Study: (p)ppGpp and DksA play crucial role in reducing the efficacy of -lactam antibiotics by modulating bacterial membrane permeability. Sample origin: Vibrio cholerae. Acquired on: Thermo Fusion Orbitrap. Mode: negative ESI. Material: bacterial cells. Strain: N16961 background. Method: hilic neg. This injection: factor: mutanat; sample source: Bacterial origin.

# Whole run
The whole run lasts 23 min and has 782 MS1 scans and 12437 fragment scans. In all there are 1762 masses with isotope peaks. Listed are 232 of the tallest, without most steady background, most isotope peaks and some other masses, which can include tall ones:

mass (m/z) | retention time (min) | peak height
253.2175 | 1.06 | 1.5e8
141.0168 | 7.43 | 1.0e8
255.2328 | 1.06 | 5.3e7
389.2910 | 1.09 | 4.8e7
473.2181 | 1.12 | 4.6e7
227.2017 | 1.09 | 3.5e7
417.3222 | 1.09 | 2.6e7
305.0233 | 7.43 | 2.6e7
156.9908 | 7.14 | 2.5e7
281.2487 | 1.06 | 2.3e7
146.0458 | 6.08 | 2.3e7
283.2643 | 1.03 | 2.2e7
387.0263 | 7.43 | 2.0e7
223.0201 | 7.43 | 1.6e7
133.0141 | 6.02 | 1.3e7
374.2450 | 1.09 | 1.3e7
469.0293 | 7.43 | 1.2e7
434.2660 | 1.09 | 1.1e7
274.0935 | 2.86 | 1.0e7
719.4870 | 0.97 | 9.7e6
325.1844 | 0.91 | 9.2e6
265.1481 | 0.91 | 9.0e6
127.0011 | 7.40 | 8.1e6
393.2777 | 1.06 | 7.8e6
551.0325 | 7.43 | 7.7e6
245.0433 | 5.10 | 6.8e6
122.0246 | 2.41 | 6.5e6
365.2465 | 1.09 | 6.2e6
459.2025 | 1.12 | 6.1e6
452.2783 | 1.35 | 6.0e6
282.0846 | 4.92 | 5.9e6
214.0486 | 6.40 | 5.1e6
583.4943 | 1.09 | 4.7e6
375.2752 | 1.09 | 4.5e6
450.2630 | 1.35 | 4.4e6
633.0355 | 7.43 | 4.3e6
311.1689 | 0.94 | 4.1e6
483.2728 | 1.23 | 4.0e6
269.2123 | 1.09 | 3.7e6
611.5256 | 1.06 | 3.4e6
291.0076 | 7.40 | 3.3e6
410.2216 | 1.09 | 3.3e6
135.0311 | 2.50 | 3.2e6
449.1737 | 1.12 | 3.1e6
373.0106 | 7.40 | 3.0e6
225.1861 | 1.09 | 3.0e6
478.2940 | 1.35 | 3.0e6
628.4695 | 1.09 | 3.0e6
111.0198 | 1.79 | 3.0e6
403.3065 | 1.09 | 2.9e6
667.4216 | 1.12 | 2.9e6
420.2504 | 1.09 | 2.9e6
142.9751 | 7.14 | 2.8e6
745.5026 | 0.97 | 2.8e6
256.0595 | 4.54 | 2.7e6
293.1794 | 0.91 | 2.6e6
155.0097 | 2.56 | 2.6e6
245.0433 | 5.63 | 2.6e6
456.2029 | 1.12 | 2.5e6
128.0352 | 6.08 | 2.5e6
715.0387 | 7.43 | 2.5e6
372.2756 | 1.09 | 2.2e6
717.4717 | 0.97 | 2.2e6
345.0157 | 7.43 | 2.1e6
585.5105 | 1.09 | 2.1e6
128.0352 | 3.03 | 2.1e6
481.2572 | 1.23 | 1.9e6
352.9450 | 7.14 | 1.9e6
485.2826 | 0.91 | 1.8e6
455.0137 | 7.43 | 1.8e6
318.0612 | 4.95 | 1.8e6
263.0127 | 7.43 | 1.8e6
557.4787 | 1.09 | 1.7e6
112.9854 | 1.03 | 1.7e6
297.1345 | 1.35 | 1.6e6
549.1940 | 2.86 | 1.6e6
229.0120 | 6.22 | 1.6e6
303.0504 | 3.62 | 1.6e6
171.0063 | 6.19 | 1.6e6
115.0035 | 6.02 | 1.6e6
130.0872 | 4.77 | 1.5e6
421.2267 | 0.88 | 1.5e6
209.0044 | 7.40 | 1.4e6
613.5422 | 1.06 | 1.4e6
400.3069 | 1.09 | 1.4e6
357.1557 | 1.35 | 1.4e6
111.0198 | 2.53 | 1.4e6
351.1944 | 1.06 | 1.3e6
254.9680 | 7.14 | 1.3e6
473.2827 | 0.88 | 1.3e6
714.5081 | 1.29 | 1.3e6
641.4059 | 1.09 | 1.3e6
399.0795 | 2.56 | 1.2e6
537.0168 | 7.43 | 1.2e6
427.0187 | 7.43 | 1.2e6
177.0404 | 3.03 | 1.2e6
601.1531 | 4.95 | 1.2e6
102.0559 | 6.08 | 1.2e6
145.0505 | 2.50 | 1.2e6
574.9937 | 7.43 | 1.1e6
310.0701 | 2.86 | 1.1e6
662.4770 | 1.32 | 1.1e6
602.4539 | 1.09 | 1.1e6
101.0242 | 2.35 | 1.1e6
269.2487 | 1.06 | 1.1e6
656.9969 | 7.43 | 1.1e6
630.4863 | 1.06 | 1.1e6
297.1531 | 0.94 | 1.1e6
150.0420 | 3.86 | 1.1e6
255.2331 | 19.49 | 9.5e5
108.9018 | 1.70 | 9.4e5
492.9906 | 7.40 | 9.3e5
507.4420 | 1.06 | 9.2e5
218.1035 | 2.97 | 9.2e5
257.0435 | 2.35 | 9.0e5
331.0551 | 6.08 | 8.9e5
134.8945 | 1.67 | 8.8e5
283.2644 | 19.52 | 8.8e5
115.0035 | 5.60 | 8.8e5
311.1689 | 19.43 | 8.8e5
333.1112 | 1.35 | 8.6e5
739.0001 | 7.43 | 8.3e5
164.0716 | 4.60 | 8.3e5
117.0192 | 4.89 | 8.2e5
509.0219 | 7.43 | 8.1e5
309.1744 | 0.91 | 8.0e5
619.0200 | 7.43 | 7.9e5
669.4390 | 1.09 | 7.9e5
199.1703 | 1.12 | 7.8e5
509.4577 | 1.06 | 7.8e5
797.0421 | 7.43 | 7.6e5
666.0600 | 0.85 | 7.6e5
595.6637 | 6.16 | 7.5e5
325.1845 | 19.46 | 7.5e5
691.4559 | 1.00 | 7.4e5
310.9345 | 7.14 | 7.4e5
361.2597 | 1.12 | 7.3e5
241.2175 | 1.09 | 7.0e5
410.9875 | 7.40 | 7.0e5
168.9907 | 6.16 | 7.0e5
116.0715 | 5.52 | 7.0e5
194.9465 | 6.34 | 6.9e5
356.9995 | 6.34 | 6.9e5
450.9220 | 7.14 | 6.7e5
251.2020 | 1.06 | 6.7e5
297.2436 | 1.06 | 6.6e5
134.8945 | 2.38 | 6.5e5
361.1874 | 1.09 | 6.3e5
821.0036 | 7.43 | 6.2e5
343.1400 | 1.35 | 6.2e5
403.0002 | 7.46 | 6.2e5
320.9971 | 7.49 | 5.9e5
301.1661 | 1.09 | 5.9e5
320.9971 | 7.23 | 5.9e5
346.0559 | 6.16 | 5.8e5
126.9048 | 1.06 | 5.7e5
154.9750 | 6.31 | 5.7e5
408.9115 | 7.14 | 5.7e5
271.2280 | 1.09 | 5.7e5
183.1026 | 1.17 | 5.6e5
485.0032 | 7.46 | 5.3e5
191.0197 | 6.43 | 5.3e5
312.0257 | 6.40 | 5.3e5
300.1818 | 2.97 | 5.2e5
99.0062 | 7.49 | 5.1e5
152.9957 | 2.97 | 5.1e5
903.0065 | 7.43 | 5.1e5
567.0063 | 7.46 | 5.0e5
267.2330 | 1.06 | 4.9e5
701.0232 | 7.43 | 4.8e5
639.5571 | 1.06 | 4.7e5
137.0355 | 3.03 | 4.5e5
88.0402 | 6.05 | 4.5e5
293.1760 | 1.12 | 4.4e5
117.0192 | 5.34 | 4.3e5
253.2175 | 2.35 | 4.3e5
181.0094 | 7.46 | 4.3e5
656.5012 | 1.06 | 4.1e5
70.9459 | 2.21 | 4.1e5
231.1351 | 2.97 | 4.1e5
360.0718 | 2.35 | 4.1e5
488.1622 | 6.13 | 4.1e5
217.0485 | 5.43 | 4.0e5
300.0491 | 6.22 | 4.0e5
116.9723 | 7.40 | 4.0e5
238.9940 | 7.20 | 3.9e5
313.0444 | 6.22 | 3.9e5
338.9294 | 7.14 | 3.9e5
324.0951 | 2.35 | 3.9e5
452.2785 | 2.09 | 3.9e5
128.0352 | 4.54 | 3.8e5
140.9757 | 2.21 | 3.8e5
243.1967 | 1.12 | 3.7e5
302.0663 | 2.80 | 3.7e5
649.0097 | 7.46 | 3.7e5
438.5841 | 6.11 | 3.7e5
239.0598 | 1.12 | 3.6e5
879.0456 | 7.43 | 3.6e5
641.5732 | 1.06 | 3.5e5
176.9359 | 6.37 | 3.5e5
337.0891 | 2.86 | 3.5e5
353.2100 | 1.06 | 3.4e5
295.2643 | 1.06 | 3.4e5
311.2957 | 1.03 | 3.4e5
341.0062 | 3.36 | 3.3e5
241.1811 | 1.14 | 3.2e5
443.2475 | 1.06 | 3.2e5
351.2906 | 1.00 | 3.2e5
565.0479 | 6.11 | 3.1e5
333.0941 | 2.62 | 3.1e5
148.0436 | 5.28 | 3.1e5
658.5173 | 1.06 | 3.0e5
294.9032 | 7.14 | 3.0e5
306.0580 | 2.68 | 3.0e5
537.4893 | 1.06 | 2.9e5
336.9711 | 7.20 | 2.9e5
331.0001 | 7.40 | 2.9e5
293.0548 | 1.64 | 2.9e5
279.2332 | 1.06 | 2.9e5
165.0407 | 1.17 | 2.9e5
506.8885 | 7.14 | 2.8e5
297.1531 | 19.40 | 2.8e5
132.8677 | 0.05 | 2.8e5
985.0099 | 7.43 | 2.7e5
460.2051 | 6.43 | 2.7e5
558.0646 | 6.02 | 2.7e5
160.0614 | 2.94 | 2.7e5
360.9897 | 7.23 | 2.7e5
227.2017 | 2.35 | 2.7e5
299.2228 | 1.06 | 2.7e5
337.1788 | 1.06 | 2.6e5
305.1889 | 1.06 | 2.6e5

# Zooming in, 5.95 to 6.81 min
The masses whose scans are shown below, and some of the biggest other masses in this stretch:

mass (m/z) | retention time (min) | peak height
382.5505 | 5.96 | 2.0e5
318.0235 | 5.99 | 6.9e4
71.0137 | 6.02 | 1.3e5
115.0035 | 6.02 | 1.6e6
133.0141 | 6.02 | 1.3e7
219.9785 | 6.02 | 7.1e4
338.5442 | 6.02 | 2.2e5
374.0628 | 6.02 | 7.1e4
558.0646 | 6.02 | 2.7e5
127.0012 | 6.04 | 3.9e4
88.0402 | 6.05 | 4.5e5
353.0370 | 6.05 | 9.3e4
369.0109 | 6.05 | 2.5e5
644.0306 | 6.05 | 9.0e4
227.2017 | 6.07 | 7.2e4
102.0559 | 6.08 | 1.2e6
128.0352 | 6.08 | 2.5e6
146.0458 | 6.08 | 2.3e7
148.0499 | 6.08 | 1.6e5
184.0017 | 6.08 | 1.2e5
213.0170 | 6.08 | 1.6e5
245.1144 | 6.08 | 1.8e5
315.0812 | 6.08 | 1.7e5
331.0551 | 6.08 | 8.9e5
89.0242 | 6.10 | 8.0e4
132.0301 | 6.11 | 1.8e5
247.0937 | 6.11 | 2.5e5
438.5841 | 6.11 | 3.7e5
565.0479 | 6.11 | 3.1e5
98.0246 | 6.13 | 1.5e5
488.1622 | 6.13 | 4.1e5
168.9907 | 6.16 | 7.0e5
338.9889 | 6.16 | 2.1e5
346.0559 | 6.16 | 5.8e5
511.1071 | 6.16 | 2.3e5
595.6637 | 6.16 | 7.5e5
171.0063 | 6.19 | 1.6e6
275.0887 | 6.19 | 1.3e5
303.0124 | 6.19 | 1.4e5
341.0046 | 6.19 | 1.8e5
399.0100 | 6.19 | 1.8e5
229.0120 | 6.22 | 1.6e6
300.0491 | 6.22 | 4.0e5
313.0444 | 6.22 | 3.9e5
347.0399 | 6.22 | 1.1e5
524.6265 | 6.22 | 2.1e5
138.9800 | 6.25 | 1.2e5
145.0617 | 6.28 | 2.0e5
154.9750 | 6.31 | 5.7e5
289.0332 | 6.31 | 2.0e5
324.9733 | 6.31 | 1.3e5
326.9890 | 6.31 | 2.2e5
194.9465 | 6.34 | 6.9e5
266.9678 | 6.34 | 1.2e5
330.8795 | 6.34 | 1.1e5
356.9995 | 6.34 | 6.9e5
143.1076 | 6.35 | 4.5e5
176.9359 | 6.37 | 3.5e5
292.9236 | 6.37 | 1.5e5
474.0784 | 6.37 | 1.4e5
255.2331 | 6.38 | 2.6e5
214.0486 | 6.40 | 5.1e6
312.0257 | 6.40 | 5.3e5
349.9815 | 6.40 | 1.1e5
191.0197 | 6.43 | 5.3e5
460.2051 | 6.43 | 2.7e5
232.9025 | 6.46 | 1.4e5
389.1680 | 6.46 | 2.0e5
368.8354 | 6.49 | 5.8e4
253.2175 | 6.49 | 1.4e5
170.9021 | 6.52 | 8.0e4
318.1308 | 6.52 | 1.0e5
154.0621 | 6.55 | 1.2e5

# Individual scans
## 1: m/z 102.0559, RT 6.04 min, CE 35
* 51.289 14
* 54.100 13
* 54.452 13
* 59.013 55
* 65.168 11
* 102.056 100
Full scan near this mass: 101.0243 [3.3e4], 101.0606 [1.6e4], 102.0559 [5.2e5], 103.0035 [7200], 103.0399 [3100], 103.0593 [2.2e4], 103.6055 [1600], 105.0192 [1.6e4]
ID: Likely formula C4H9NO2 ([M-H]-, ion C4H8NO2-). This scan alone may not settle the call. Estimated probability 0.89.
Annotated peaks:
- 102.056: C4H8NO2- (precursor)
- 59.013: C2H3O2-
Possible structures for C4H9NO2 [M-H]- (probability):
- 3-Aminobutanoic acid, CC(N)CC(=O)O 0.25
- Dimethylglycine, CN(C)CC(=O)O 0.04
- N-methyl-beta-alanine, CNCCC(=O)O 0.03
- N-Ethylglycine, CCNCC(=O)O 0.03
- none of these 0.65

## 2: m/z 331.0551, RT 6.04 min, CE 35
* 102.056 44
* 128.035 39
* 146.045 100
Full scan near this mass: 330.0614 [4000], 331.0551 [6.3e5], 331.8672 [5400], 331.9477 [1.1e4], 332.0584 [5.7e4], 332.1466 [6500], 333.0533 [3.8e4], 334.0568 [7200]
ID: Tentative composition C8H16N2O10P-. Another ion of the same compound would help confirm this. Estimated probability 0.72.
Annotated peaks:
- 146.045: C5H8NO4-
- 128.035: C5H6NO3-
- 102.056: C4H8NO2-

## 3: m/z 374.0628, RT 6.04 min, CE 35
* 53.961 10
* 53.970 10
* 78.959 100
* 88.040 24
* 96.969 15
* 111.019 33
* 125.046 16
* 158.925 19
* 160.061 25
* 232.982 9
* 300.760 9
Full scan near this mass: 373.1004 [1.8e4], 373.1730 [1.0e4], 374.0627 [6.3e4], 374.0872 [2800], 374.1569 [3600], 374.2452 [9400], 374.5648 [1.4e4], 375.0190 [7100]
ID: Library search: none. Formula: undetermined.

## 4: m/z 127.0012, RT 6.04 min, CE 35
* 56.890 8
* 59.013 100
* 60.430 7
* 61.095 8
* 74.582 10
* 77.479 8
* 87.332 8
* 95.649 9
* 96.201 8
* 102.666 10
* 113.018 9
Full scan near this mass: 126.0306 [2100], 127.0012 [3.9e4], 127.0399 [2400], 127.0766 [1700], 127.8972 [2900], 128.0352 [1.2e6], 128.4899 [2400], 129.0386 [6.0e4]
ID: Likely formula C3H6O4 ([M+Na-2H]-, ion C3H4NaO4-). Another ion of the same compound would help confirm this. Estimated probability 0.82.
Annotated peaks:
- 59.013: C2H3O2-

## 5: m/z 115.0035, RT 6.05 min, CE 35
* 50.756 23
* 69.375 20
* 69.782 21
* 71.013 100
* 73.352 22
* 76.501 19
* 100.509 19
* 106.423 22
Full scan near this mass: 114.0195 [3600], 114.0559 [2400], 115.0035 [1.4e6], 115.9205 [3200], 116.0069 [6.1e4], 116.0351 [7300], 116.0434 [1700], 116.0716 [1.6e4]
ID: The ion is C4H3O4-. This scan alone may not settle the call. Much of the strong signal is not assigned to this ion.

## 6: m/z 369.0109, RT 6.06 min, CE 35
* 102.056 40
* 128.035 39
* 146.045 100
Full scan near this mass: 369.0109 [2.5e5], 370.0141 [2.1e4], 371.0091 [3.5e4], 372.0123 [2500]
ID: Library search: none. Formula: undetermined.

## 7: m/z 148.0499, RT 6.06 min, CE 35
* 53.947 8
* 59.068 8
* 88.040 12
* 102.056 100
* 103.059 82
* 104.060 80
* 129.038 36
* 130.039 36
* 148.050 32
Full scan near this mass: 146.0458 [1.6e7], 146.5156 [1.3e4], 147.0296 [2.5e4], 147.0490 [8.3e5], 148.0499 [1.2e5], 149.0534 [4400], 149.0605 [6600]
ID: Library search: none. Formula: undetermined. Mass differences fit H2O to 130.039, CO2 to 104.060.

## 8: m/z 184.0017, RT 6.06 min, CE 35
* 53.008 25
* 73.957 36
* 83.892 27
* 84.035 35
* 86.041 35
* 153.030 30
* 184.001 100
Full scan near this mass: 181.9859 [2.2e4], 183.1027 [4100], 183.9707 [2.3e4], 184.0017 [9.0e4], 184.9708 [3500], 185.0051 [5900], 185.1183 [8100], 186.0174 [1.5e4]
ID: Tentative composition C3H7NO6P-. Another ion of the same compound would help confirm this. Much of the strong signal is not assigned to this ion.

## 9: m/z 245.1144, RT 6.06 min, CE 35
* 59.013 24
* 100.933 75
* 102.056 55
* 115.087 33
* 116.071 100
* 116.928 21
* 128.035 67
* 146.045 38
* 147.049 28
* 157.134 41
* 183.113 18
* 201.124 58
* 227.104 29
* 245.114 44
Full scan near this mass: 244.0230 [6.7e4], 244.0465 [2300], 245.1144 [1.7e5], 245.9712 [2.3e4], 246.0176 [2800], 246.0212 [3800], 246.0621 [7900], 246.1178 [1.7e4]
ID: [M-H]- of C10H18N2O5; a weak lead is Val-Glu, CC(C)C(N)C(=O)NC(CCC(=O)O)C(=O)O or something close to it. Estimated probability 0.61.
Annotated peaks:
- 245.114: C10H17N2O5- (precursor)
- 227.104: C10H15N2O4-
- 201.124: C9H17N2O3-
- 183.113: C9H15N2O2-
- 157.134: C8H17N2O-
- 146.045: C5H8NO4-
- 128.035: C5H6NO3-
- 116.071: C5H10NO2-
- 115.087: C5H11N2O-
- 102.056: C4H8NO2-
- 59.013: C2H3O2-

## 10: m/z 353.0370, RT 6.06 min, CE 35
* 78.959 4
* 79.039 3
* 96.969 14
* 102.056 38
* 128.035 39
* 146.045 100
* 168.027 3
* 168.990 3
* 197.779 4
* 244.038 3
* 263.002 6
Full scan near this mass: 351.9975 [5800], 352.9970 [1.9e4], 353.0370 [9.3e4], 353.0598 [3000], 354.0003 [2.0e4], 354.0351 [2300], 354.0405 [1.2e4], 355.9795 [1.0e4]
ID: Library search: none. Tentative formulas, best first: C14H14N2O5PS-, score 0.11.

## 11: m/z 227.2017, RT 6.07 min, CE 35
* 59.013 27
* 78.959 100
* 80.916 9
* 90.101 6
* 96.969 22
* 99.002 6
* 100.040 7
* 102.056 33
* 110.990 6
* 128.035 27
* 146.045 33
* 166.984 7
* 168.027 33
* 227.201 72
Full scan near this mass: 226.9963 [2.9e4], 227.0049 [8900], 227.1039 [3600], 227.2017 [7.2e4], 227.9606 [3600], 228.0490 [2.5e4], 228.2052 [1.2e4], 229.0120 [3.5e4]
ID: Tentative composition C14H27O2-. Much of the strong signal is not assigned to this ion.

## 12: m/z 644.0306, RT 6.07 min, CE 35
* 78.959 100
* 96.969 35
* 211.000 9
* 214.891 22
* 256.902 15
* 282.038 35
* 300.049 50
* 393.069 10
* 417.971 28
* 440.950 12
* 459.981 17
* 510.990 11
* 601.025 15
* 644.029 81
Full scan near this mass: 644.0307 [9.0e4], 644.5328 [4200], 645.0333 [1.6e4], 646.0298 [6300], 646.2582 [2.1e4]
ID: Likely inorganic or metal-containing ion. Estimated probability 0.80.

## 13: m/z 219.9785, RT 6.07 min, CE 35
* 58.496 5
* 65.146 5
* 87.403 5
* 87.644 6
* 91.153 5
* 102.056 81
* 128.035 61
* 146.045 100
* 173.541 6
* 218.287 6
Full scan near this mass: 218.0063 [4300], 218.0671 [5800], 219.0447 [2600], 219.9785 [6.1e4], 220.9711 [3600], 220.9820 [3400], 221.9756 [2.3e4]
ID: Tentative composition C3H8ClNO6P-. Another ion of the same compound would help confirm this. Much of the strong signal is not assigned to this ion.

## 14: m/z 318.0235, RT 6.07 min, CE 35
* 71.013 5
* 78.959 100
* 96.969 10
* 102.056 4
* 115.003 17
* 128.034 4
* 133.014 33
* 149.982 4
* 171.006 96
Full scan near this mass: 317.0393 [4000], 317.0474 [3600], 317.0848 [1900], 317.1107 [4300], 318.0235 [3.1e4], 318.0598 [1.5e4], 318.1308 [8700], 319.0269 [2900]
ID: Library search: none. Tentative formulas, best first: C7H13NO11P-, score 0.87. The first would be C7H14NO11P as [M-H]-. If C7H13NO11P-: assigned ions: 171.006 C3H8O6P-, 133.014 C4H5O5-, 128.034 C5H6NO3-, 115.003 C4H3O4-, 102.056 C4H8NO2-, 96.969 H2O4P-, 78.959 O3P-, 71.013 C3H3O2-.

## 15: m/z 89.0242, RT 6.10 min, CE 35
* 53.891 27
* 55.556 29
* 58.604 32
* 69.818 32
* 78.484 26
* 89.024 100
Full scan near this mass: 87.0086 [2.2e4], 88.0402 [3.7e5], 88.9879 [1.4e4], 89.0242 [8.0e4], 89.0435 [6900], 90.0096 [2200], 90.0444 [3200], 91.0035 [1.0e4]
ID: Tentative composition C3H5O3-. This scan alone may not settle the call.

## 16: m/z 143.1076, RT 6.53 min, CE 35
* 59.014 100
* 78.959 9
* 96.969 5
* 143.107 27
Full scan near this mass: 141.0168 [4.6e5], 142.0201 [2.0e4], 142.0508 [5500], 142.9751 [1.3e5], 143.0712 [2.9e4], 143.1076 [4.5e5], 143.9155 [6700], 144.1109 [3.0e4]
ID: Likely formula C8H16O2 ([M-H]-, ion C8H15O2-). This scan alone may not settle the call. Estimated probability 0.74.
Annotated peaks:
- 143.107: C8H15O2- (precursor)
- 59.014: C2H3O2-
Possible structures for C8H16O2 [M-H]- (probability):
- Hexyl acetate, CCCCCCOC(C)=O 0.16
- octanoate, CCCCCCCC(=O)O 0.09
- none of these 0.75

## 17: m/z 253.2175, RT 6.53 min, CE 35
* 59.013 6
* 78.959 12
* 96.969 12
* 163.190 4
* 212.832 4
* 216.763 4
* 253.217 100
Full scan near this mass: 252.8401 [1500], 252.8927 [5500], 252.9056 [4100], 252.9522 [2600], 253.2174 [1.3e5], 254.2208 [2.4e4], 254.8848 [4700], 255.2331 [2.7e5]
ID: Tentative composition C16H29O2-.

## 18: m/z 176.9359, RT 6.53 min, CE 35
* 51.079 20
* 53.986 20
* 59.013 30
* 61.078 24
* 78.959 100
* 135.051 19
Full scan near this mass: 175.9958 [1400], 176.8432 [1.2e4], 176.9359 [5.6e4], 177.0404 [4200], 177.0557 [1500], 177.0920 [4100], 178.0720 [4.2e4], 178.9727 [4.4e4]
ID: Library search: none. Formula: undetermined. Mass differences fit H3PO4 to 78.959.

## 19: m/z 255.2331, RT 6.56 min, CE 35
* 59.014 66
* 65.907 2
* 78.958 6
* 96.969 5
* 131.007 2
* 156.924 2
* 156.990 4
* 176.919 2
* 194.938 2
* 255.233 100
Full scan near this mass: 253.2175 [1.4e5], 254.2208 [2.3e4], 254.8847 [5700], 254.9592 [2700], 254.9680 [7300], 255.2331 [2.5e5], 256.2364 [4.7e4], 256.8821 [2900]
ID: Likely formula C16H32O2 ([M-H]-, ion C16H31O2-). Estimated probability 0.88. Likely class: Fatty Acyls. This scan alone may not settle the call.
Annotated peaks:
- 255.233: C16H31O2- (precursor)
- 59.014: C2H3O2-

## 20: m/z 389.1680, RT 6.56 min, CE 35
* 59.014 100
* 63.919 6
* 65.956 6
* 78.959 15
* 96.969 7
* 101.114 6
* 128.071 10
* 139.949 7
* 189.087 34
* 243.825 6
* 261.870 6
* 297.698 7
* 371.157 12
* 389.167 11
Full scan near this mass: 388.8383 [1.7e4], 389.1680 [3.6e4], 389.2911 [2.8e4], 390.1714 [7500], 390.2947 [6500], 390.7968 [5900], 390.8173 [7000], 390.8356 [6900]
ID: Likely formula C15H26N4O8 ([M-H]-, ion C15H25N4O8-). This scan alone may not settle the call. Estimated probability 0.93. The spectrum may be mixed.
Annotated peaks:
- 389.167: C15H25N4O8- (precursor)
- 189.087: C7H13N2O4-
- 128.071: C6H10NO2-
- 59.014: C2H3O2-
Possible structures for C15H26N4O8 [M-H]- (probability):
- alanyl-gamma-glutamyl-meso-diaminopimelic acid, CC(N)C(=O)NC(CCC(=O)NC(CCCC(N)C(=O)O)C(=O)O)C(=O)O 0.40
- CC(N)C(=O)NC(CCC(=O)O)C(=O)NC(CCCC(N)C(=O)O)C(=O)O 0.16
- none of these 0.44

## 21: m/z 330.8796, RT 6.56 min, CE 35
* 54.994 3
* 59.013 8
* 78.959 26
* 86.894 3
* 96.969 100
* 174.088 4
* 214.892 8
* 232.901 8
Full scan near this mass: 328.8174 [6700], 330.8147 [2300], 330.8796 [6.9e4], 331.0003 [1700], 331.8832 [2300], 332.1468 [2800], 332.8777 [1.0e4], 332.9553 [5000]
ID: Likely inorganic or metal-containing ion. Estimated probability 0.80.

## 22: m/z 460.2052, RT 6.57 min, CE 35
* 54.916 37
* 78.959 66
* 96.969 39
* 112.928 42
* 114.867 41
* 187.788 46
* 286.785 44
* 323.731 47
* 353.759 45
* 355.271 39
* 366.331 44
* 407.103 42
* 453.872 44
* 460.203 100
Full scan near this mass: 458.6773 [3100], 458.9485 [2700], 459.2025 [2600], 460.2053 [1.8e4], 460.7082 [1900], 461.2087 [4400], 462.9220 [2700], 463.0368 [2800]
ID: The ion is C18H30N5O9-. This scan alone may not settle the call. Much of the strong signal is not assigned to this ion.

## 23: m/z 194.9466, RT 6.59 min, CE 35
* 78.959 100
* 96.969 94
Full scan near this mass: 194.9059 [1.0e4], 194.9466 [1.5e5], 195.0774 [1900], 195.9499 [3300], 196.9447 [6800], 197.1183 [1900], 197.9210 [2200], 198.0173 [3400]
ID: Likely inorganic or metal-containing ion. Estimated probability 0.80.

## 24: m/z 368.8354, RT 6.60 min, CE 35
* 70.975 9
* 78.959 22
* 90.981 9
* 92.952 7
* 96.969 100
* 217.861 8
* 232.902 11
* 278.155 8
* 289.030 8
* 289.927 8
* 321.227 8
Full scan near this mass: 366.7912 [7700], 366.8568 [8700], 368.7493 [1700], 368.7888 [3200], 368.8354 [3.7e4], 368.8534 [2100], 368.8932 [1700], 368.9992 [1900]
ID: Likely inorganic or metal-containing ion. Estimated probability 0.80.

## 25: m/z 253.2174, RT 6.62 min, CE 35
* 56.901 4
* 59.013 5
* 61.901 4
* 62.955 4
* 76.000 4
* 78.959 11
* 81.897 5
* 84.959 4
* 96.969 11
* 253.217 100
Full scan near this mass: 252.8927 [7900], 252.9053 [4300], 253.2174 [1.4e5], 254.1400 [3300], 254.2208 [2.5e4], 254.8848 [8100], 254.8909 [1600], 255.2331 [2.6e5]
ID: Tentative composition C16H29O2-.

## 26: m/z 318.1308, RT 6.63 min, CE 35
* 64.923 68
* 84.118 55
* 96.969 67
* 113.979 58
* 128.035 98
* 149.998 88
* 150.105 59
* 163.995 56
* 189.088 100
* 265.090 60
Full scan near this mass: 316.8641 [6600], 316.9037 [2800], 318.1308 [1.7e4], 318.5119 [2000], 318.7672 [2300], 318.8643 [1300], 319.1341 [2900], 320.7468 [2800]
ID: Likely formula C12H21N3O7 ([M-H]-, ion C12H20N3O7-). Estimated probability 0.93. Likely class: Carboxylic acids and derivatives. This scan alone may not settle the call.
Annotated peaks:
- 189.088: C7H13N2O4-
- 150.105: C10H14O-•
- 128.035: C5H6NO3-
Possible structures for C12H21N3O7 [M-H]- (probability):
- gamma-glutamyl-meso-diaminopimelic acid, NC(CCCC(NC(=O)CCC(N)C(=O)O)C(=O)O)C(=O)O 0.42
- NC(CCCC(N)C(=O)NC(CCC(=O)O)C(=O)O)C(=O)O (in silico) 0.05
- none of these 0.53

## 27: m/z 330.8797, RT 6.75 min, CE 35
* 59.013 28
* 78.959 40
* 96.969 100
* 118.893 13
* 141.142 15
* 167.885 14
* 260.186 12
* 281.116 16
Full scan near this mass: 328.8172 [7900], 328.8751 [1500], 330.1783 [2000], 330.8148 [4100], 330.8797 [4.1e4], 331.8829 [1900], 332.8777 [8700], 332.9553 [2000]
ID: Likely inorganic or metal-containing ion. Estimated probability 0.80.

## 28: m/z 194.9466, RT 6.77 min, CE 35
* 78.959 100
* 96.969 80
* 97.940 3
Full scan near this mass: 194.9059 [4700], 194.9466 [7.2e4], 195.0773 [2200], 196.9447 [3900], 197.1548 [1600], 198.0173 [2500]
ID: Likely salt cluster ion: C2H5O6PK-. Estimated probability 0.93.

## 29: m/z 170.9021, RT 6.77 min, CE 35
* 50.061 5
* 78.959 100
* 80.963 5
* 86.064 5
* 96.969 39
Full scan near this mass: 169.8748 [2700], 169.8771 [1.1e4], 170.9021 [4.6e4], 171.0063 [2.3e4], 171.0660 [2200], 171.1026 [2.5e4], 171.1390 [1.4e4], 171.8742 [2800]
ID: Likely inorganic or metal-containing ion. Estimated probability 0.65. The spectrum may be mixed.

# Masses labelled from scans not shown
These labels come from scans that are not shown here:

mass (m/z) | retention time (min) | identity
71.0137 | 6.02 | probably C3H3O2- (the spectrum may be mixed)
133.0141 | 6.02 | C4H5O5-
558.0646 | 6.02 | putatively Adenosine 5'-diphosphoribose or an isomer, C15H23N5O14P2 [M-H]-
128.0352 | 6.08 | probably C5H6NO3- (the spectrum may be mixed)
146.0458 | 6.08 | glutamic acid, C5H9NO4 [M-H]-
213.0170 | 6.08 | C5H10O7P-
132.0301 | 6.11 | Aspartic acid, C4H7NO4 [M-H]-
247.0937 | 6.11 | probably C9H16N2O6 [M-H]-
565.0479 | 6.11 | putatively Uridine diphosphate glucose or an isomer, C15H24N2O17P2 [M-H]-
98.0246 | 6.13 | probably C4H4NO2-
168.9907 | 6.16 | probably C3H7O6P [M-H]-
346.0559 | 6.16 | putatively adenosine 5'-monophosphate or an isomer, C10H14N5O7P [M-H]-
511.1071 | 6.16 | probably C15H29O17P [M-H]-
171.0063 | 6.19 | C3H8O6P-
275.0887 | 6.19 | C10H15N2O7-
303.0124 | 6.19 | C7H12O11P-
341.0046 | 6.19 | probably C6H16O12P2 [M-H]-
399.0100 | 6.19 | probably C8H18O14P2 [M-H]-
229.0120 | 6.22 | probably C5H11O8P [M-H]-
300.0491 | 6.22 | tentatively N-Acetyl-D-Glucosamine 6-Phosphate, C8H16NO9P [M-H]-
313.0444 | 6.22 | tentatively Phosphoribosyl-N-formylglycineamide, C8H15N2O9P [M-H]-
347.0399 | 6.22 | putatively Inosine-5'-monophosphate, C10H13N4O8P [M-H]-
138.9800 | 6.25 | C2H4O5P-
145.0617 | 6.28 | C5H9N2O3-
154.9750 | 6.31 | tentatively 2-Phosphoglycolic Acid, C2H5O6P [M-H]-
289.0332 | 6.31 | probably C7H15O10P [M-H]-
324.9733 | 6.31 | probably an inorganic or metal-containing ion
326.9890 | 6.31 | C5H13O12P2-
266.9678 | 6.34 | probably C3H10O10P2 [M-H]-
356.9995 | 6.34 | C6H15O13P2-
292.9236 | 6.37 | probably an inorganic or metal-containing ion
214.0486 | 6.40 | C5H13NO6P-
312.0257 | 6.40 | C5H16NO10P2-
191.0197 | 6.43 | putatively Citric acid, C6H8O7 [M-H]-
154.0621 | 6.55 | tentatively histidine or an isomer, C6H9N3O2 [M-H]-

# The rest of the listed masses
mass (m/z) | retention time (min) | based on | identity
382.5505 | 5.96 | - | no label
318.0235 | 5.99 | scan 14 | no label
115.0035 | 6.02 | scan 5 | probably C4H3O4- (the spectrum may be mixed)
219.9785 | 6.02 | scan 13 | tentatively C3H8ClNO6P- (the spectrum may be mixed)
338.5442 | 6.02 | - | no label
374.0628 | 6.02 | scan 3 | no label
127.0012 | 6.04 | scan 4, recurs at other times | probably C3H6O4 [M+Na-2H]- (perhaps background, or a peak's tail)
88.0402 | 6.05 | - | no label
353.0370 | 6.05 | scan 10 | no label
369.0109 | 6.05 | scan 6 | no label
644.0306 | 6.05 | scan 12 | probably an inorganic or metal-containing ion
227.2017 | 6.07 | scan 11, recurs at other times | tentatively C14H27O2- (the spectrum may be mixed) (perhaps background, or a peak's tail)
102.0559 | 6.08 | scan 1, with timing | C4H8NO2-, probably an in-source fragment of the molecule that gives 331.0551 (tentatively C8H16N2O10P-)
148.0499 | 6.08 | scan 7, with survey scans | probably an isotope peak of 146.0458
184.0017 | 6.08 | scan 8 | tentatively C3H7NO6P- (the spectrum may be mixed)
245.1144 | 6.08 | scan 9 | tentatively Val-Glu or an isomer, C10H18N2O5 [M-H]-
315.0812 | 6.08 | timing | probably [2M+Na-2H]- of the molecule that gives 146.0458 (glutamic acid)
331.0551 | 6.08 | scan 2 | tentatively C8H16N2O10P-
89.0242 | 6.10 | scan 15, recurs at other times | tentatively C3H5O3- (perhaps background, or a peak's tail)
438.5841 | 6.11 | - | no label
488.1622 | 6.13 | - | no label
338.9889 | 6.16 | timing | probably [2M-H]- of the molecule that gives 168.9907 (C3H7O6P)
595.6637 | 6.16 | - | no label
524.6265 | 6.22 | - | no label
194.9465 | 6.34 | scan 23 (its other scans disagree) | probably an inorganic or metal-containing ion
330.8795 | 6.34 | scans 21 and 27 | probably an inorganic or metal-containing ion
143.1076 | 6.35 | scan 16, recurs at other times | probably C8H16O2 [M-H]- (perhaps background, or a peak's tail)
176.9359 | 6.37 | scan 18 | no label
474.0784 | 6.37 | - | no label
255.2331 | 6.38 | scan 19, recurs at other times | probably C16H32O2 [M-H]- (perhaps background, or a peak's tail)
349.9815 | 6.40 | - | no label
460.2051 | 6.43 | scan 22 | probably C18H30N5O9- (the spectrum may be mixed)
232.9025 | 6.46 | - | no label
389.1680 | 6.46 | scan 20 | probably C15H26N4O8 [M-H]- (the spectrum may be mixed)
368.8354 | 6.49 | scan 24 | probably an inorganic or metal-containing ion
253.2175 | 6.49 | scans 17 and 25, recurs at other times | tentatively C16H29O2- (perhaps background, or a peak's tail)
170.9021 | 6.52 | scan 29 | probably an inorganic or metal-containing ion
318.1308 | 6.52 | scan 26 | probably C12H21N3O7 [M-H]-

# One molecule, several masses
- At 6.08 min, 2 masses probably come from one molecule, glutamic acid (C5H9NO4): 146.0458 [M-H]- and 315.0812 [2M+Na-2H]-.
- At 6.16 min, 2 masses probably come from one molecule, C3H7O6P: 168.9907 [M-H]- and 338.9889 [2M-H]-.